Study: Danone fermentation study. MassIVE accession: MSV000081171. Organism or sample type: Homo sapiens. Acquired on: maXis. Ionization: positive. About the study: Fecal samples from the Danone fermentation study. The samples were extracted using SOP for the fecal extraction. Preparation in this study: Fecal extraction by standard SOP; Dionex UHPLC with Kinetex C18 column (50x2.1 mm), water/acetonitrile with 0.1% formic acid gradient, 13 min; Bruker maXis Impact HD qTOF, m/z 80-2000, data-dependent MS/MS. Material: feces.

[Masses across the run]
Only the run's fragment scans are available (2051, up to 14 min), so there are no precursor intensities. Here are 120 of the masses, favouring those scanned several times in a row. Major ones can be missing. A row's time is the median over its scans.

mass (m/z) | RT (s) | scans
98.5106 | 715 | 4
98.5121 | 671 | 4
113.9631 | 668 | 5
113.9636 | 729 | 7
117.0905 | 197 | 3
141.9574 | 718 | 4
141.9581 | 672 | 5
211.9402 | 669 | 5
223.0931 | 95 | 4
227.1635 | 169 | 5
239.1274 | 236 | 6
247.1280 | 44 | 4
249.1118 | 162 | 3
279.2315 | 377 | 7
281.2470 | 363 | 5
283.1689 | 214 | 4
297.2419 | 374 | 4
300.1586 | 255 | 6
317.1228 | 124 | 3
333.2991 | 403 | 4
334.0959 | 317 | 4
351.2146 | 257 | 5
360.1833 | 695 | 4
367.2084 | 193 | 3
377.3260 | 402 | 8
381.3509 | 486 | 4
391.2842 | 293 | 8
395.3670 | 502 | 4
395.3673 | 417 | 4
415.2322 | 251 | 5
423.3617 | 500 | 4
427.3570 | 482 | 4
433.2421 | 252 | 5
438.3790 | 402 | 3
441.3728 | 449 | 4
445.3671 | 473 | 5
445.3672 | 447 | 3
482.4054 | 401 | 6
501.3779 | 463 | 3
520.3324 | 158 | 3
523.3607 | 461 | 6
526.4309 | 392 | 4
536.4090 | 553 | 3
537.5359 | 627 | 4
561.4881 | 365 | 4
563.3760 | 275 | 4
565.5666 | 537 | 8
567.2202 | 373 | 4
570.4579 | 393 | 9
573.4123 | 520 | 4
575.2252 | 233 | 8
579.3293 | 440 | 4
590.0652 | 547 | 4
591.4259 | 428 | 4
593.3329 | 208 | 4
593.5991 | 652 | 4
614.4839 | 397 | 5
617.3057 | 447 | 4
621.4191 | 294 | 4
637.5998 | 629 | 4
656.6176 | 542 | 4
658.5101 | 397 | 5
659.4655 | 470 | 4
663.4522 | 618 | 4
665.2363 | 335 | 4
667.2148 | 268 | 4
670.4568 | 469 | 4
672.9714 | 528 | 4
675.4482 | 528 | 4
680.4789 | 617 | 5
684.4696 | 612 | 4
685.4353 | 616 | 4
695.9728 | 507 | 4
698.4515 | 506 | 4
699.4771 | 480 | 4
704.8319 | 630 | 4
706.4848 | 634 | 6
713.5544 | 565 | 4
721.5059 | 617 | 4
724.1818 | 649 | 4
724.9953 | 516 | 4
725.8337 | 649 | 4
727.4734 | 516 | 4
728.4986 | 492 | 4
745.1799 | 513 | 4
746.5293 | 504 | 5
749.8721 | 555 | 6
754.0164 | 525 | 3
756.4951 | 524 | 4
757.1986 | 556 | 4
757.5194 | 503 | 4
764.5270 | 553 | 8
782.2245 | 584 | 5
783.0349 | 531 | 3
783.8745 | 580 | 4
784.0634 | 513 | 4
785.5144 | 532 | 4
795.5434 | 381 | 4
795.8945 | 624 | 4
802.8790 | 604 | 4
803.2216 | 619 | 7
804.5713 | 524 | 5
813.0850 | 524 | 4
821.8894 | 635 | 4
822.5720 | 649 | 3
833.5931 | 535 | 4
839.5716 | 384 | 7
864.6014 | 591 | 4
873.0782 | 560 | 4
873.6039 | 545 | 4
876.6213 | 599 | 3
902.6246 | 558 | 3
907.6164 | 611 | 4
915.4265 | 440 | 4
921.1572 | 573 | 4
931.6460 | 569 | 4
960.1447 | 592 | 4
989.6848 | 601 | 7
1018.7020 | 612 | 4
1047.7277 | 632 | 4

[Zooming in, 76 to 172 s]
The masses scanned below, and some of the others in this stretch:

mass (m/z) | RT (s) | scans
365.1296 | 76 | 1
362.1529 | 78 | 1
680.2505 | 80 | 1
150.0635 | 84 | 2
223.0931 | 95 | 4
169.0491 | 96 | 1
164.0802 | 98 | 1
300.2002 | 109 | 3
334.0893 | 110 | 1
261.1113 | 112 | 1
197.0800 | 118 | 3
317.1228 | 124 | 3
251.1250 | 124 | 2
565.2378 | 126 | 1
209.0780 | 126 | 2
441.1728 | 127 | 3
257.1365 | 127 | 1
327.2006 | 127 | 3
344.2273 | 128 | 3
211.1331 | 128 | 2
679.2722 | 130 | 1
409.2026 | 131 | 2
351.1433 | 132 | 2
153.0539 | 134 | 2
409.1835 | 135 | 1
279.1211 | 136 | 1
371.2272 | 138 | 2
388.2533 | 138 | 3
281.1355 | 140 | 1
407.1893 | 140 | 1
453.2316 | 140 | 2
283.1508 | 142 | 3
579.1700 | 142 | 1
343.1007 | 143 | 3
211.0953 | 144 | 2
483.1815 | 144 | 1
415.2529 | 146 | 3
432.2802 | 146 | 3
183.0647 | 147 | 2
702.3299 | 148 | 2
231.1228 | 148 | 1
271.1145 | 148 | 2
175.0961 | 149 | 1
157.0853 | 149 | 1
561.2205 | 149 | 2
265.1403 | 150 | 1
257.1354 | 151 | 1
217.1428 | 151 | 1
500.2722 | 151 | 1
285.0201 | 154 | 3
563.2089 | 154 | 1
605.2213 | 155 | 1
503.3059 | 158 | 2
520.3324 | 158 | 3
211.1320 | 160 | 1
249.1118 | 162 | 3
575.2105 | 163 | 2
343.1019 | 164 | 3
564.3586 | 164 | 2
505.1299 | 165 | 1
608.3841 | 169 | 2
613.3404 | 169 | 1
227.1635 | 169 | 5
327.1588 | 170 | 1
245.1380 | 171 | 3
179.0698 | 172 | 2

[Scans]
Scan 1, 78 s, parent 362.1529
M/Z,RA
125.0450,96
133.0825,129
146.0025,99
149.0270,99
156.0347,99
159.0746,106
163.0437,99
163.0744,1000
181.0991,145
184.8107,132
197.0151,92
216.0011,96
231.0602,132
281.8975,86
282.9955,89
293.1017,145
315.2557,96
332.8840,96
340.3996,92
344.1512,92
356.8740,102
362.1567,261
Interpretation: Neutral losses: C8H13NO5 to 159.0746.

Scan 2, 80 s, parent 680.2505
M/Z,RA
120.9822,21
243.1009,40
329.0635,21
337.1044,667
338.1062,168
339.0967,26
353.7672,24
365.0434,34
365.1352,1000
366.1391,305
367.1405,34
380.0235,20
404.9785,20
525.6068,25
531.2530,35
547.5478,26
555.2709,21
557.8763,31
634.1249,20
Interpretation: Best ion formula, uncertain: C35H35N8O5S+. What was isolated is the M+1 isotope of that ion.

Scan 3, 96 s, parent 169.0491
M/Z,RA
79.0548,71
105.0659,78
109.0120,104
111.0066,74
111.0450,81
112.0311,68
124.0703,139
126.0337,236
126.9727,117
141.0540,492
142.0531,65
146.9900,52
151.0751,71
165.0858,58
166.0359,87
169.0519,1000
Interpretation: Neutral losses: CO to 141.0540. Small ions: 111.0066 C5H3O3+, 79.0548 C6H7+.

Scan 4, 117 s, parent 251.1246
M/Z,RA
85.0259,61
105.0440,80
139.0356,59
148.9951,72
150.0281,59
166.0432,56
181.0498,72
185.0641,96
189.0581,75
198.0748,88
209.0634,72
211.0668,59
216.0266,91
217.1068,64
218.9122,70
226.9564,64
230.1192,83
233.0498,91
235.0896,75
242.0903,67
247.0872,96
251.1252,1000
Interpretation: Best ion formula, uncertain: C12H20NaO4+. A better scan would help confirm this.

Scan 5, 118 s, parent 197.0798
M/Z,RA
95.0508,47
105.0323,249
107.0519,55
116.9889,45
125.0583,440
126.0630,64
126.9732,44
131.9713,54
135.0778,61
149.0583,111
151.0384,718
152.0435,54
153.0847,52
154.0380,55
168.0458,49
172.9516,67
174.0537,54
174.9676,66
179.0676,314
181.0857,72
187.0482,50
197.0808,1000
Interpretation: Ion formula C10H13O4+; adduct and structure open. A better scan would help confirm this.

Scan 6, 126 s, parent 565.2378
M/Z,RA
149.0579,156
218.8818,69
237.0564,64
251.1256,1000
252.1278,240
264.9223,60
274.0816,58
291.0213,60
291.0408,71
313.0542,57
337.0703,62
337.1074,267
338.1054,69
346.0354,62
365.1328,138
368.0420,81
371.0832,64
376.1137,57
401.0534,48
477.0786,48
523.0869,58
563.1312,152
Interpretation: Best ion formula, uncertain: C30H38NaO9+. A better scan would help confirm this.
Chance of each structure for C30H38O9 [M+Na]+: 7-Deacetoxy-7-Oxokhivorin, CC(=O)OC1CC(OC(C)=O)C2(C)C(CC(=O)C3(C)C2CCC2(C)C(c4ccoc4)OC(=O)C4OC423)C1(C)C 0.14; other 0.86
Peak formulas, by exact mass: 149.0579: C7H10NaO2+; 237.0564: C6H14NaO8+; 251.1256: C12H20NaO4+; 337.0703: C19H13O6+; 337.1074: C20H17O5+

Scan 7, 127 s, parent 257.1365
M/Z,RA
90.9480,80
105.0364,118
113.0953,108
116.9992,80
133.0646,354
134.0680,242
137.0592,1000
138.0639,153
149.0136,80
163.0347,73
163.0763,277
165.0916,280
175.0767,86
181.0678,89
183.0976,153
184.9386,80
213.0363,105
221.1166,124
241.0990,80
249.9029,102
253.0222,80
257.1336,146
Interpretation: Ion C13H21O5+, likely [M+H]+ of C13H20O5; structure open. A better scan would help confirm this.
Peak formulas, by exact mass: 113.0953: C7H13O+ (loss of C6H8O4); 133.0646: C9H9O+; 137.0592: C8H9O2+ (loss of C5H12O3); 165.0916: C10H13O2+ (loss of C3H8O3); 221.1166: C13H17O3+ (loss of 2 H2O)

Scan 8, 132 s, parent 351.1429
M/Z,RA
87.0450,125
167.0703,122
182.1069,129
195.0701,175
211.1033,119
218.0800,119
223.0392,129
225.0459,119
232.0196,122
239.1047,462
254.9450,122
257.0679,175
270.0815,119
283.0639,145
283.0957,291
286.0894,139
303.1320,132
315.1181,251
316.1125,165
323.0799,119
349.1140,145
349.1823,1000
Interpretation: Best ion formula, uncertain: C18H23O7+. A better scan would help confirm this. Some main peaks are unassigned, so the spectrum may be mixed.

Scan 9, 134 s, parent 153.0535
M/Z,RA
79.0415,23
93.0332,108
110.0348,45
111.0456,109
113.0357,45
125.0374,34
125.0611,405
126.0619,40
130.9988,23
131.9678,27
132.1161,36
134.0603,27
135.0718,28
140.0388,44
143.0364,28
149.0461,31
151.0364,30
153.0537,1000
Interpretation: Ion formula C8H9O3+; adduct and structure open. A better scan would help confirm this.

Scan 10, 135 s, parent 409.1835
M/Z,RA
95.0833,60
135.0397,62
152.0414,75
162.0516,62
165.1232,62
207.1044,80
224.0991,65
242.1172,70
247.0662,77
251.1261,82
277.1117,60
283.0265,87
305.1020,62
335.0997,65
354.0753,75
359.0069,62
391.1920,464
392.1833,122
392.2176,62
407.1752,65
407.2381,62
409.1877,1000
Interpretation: Small ions: 165.1232 C6H17N2O3+.

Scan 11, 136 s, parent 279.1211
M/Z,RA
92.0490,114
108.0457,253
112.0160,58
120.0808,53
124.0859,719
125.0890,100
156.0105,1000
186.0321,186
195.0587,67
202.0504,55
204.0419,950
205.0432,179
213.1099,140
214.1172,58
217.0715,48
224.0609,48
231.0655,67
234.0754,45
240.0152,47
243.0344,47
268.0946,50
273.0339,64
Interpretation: Best ion formula, uncertain: C13H20NaO5+. This ion alone may not settle the call.

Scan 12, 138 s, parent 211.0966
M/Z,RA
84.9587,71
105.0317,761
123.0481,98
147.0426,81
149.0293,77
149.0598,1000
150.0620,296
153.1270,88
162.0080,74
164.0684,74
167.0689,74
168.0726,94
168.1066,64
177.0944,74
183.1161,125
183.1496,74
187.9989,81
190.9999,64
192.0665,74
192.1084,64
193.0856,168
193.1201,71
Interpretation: Ion C11H15O4+, likely [M+H]+ of C11H14O4; structure open.

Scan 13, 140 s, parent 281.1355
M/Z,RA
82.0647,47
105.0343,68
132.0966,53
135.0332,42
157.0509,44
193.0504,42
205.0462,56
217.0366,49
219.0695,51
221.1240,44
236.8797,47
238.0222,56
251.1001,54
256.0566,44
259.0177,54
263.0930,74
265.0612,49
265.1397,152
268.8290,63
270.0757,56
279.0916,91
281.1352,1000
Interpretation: Small ions: 82.0647 C5H8N+.

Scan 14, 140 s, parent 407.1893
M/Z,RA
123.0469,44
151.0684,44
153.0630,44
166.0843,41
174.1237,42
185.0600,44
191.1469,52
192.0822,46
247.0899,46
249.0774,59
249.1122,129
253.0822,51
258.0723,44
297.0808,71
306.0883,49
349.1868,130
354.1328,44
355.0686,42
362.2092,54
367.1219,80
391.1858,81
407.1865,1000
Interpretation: Best ion formula, uncertain: C16H32NaO10+. A better scan would help confirm this.

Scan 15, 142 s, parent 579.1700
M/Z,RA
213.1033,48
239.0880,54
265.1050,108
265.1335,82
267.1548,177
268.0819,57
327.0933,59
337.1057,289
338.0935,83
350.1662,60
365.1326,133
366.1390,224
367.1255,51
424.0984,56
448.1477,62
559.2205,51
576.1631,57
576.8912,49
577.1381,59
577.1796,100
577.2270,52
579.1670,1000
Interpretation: Best ion formula, uncertain: C27H31O14+. A better scan would help confirm this.

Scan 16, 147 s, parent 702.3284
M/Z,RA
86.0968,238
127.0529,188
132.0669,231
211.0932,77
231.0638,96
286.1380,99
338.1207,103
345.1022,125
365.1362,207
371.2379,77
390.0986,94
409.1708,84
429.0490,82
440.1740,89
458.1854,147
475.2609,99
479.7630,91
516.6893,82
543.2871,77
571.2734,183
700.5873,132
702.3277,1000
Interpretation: Tentatively Di(propylene glycol) dibenzoate, CC(COCC(C)OC(=O)c1ccccc1)OC(=O)c1ccccc1 or a related isomer (C20H22O5, [2M+NH4]+). This ion alone may not settle the call.
Peak formulas, by exact mass: 86.0968: C5H12N+; 231.0638: C13H11O4+; 365.1362: C22H21O5+; 371.2379: C27H31O+; 390.0986: C22H16NO6+; 409.1708: C20H27NO8+•; 475.2609: C34H35O2+; 543.2871: C38H39O3+; 702.3277: C40H48NO10+ precursor

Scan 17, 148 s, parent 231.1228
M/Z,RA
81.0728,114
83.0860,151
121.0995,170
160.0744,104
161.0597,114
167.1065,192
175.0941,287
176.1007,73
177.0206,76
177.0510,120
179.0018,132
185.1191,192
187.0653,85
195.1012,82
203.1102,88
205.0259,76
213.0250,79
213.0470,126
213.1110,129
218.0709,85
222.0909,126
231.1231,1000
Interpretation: Best ion formula, uncertain: C11H19O5+.

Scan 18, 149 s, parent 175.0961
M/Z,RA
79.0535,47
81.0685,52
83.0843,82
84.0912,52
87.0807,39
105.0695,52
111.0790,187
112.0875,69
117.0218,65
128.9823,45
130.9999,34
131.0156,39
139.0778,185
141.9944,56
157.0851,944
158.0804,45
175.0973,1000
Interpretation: Tentatively Suberic acid, O=C(O)CCCCCCC(=O)O (C8H14O4, [M+H]+). A better scan would help confirm this.
Chance of each structure for C8H14O4 [M+H]+: Suberic acid, O=C(O)CCCCCCC(=O)O 0.56; other 0.44
Peak formulas, by exact mass: 79.0535: C6H7+; 87.0807: C5H11O+ (loss of C3H4O3); 157.0851: C8H13O3+ (loss of H2O); 175.0973: C8H15O4+ precursor

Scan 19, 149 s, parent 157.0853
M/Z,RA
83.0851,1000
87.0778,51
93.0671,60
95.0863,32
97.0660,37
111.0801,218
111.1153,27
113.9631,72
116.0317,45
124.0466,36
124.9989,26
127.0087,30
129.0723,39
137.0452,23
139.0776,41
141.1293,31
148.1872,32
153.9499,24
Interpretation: Elutes with scan 18, and the two masses fit one molecule, C8H14O4, as [M+H]+ there and [M+H-H2O]+ here. So this ion is probably C8H13O3+.
Chance of each structure: 3,3,5-trimethyloxane-2,6-dione, CC1CC(C)(C)C(=O)OC1=O as [M+H]+ 0.17; 3-methyl-4-propan-2-yloxolane-2,5-dione, CC(C)C1C(=O)OC(=O)C1C as [M+H]+ 0.04; Suberic acid, O=C(O)CCCCCCC(=O)O as [M+H-H2O]+ 0.04; other 0.75
Peak formulas, by exact mass: 83.0851: C6H11+ (loss of C2H2O3); 111.0801: C7H11O+ (loss of CH2O2)

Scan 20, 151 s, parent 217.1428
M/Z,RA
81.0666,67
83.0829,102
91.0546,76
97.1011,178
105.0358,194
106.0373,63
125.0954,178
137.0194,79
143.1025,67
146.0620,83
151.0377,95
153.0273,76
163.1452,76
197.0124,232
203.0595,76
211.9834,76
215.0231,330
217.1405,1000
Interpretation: Small ions: 97.1011 C7H13+.

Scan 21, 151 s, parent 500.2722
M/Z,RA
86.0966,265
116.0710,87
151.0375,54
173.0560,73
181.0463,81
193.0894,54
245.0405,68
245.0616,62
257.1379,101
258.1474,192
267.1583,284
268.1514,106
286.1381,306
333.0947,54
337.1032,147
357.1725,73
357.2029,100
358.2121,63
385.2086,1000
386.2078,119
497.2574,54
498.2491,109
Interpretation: Small ions: 116.0710 C5H10NO2+, 86.0966 C5H12N+.

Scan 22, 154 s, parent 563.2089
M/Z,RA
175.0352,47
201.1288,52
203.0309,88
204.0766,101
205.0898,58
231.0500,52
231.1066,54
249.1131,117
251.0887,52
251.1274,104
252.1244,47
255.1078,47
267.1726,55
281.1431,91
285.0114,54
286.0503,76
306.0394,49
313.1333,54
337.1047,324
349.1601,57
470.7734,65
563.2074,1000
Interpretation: Best ion formula, uncertain: C26H36NaO12+. A better scan would help confirm this.

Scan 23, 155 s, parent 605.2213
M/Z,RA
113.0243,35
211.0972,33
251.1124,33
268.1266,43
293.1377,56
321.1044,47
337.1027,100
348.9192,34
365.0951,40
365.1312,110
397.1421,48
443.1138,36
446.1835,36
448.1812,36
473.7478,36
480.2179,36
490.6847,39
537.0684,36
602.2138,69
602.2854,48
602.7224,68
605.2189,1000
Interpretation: Ion formula C28H38NaO13+; adduct and structure open. A better scan would help confirm this.

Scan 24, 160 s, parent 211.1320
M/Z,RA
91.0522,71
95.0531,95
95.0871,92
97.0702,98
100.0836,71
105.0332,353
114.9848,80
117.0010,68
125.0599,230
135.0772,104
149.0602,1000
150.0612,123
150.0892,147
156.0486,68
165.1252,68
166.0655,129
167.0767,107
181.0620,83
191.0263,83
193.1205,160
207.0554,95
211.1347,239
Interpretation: Best ion formula, uncertain: C12H19O3+.
Peak formulas, by exact mass: 105.0332: C7H5O+; 125.0599: C7H9O2+ (loss of C5H10O); 149.0602: C9H9O2+; 211.1347: C12H19O3+ precursor

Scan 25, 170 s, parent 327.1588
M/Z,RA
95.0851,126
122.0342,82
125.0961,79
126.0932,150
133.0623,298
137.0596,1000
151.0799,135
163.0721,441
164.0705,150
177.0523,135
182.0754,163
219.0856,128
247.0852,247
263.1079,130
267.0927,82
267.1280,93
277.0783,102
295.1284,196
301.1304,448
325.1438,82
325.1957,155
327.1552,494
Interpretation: Ion formula C20H23O4+; adduct and structure open. Some main peaks are unassigned, so the spectrum may be mixed.

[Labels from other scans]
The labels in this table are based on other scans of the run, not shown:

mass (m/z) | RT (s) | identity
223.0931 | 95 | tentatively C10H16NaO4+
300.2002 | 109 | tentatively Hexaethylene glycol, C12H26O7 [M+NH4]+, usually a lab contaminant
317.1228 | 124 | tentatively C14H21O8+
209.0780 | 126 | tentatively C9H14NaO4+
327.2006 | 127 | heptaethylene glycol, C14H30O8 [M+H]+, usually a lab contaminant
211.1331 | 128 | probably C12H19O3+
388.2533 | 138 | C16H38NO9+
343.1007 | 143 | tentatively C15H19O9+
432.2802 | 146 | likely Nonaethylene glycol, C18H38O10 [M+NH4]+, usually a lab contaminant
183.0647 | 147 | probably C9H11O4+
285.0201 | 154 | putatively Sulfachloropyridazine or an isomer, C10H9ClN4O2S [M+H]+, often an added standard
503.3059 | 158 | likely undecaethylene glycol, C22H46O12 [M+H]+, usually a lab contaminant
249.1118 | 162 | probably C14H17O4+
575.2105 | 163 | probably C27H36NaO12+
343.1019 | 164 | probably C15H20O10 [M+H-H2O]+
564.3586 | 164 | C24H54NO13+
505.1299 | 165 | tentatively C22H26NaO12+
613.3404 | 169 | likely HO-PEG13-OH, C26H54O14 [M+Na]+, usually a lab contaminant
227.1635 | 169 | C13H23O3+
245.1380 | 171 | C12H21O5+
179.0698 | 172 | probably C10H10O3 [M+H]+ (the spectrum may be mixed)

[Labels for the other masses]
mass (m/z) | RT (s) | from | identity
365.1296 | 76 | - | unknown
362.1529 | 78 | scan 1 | unknown
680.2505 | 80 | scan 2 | perhaps an isotope peak of C35H35N8O5S+
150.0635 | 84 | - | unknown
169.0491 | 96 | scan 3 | unknown
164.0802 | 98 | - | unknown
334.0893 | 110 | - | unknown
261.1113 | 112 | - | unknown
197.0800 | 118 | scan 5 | probably C10H13O4+
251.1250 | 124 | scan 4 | tentatively C12H20NaO4+
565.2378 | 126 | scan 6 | tentatively C30H38NaO9+
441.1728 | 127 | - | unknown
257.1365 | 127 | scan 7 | probably C13H20O5 [M+H]+
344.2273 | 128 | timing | probably [M+NH4]+ of the molecule that gives 327.2006 (heptaethylene glycol), usually a lab contaminant
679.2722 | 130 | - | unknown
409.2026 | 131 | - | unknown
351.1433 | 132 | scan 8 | tentatively C18H23O7+ (the spectrum may be mixed)
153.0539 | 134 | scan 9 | probably C8H9O3+
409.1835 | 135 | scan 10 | unknown
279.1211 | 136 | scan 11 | tentatively C13H20NaO5+
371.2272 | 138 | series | likely a PEG-type polymer or detergent, in a series 44.026 Da apart in neutral mass
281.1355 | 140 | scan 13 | unknown
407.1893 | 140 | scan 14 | tentatively C16H32NaO10+
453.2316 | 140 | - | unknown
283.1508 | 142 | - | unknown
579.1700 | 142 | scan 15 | tentatively C27H31O14+
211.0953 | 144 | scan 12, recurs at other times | probably C11H14O4 [M+H]+ (perhaps background, or a peak's tail)
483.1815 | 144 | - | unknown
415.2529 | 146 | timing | probably [M+H]+ of the molecule that gives 432.2802 (likely Nonaethylene glycol), usually a lab contaminant
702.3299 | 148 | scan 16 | tentatively Di(propylene glycol) dibenzoate or an isomer, C20H22O5 [2M+NH4]+, usually a lab contaminant
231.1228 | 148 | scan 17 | tentatively C11H19O5+
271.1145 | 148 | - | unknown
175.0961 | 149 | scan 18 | tentatively Suberic acid, C8H14O4 [M+H]+
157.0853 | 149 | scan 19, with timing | probably [M+H-H2O]+ of the molecule that gives 175.0961 (tentatively Suberic acid)
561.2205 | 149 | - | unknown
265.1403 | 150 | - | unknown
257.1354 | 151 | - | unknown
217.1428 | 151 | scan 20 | unknown
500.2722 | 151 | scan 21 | unknown
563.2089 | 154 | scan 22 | tentatively C26H36NaO12+
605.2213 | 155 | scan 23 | probably C28H38NaO13+
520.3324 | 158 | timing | probably [M+NH4]+ of the molecule that gives 503.3059 (likely undecaethylene glycol), usually a lab contaminant
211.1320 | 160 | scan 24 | tentatively C12H19O3+
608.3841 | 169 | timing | probably [M+NH4]+ of the molecule that gives 613.3404 (likely HO-PEG13-OH), usually a lab contaminant
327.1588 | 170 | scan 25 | probably C20H23O4+ (the spectrum may be mixed)

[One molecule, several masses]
- At 127 s, 2 masses probably come from one molecule, heptaethylene glycol (C14H30O8), usually a lab contaminant: 327.2006 [M+H]+ and 344.2273 [M+NH4]+.
- At 146 s, 2 masses probably come from one molecule, likely Nonaethylene glycol (C18H38O10), usually a lab contaminant: 432.2802 [M+NH4]+ and 415.2529 [M+H]+.
- At 149 s, 2 masses probably come from one molecule, tentatively Suberic acid (C8H14O4): 175.0961 [M+H]+ and 157.0853 [M+H-H2O]+.
- At 158 s, 2 masses probably come from one molecule, likely undecaethylene glycol (C22H46O12), usually a lab contaminant: 503.3059 [M+H]+ and 520.3324 [M+NH4]+.
- At 169 s, 2 masses probably come from one molecule, likely HO-PEG13-OH (C26H54O14), usually a lab contaminant: 613.3404 [M+Na]+ and 608.3841 [M+NH4]+.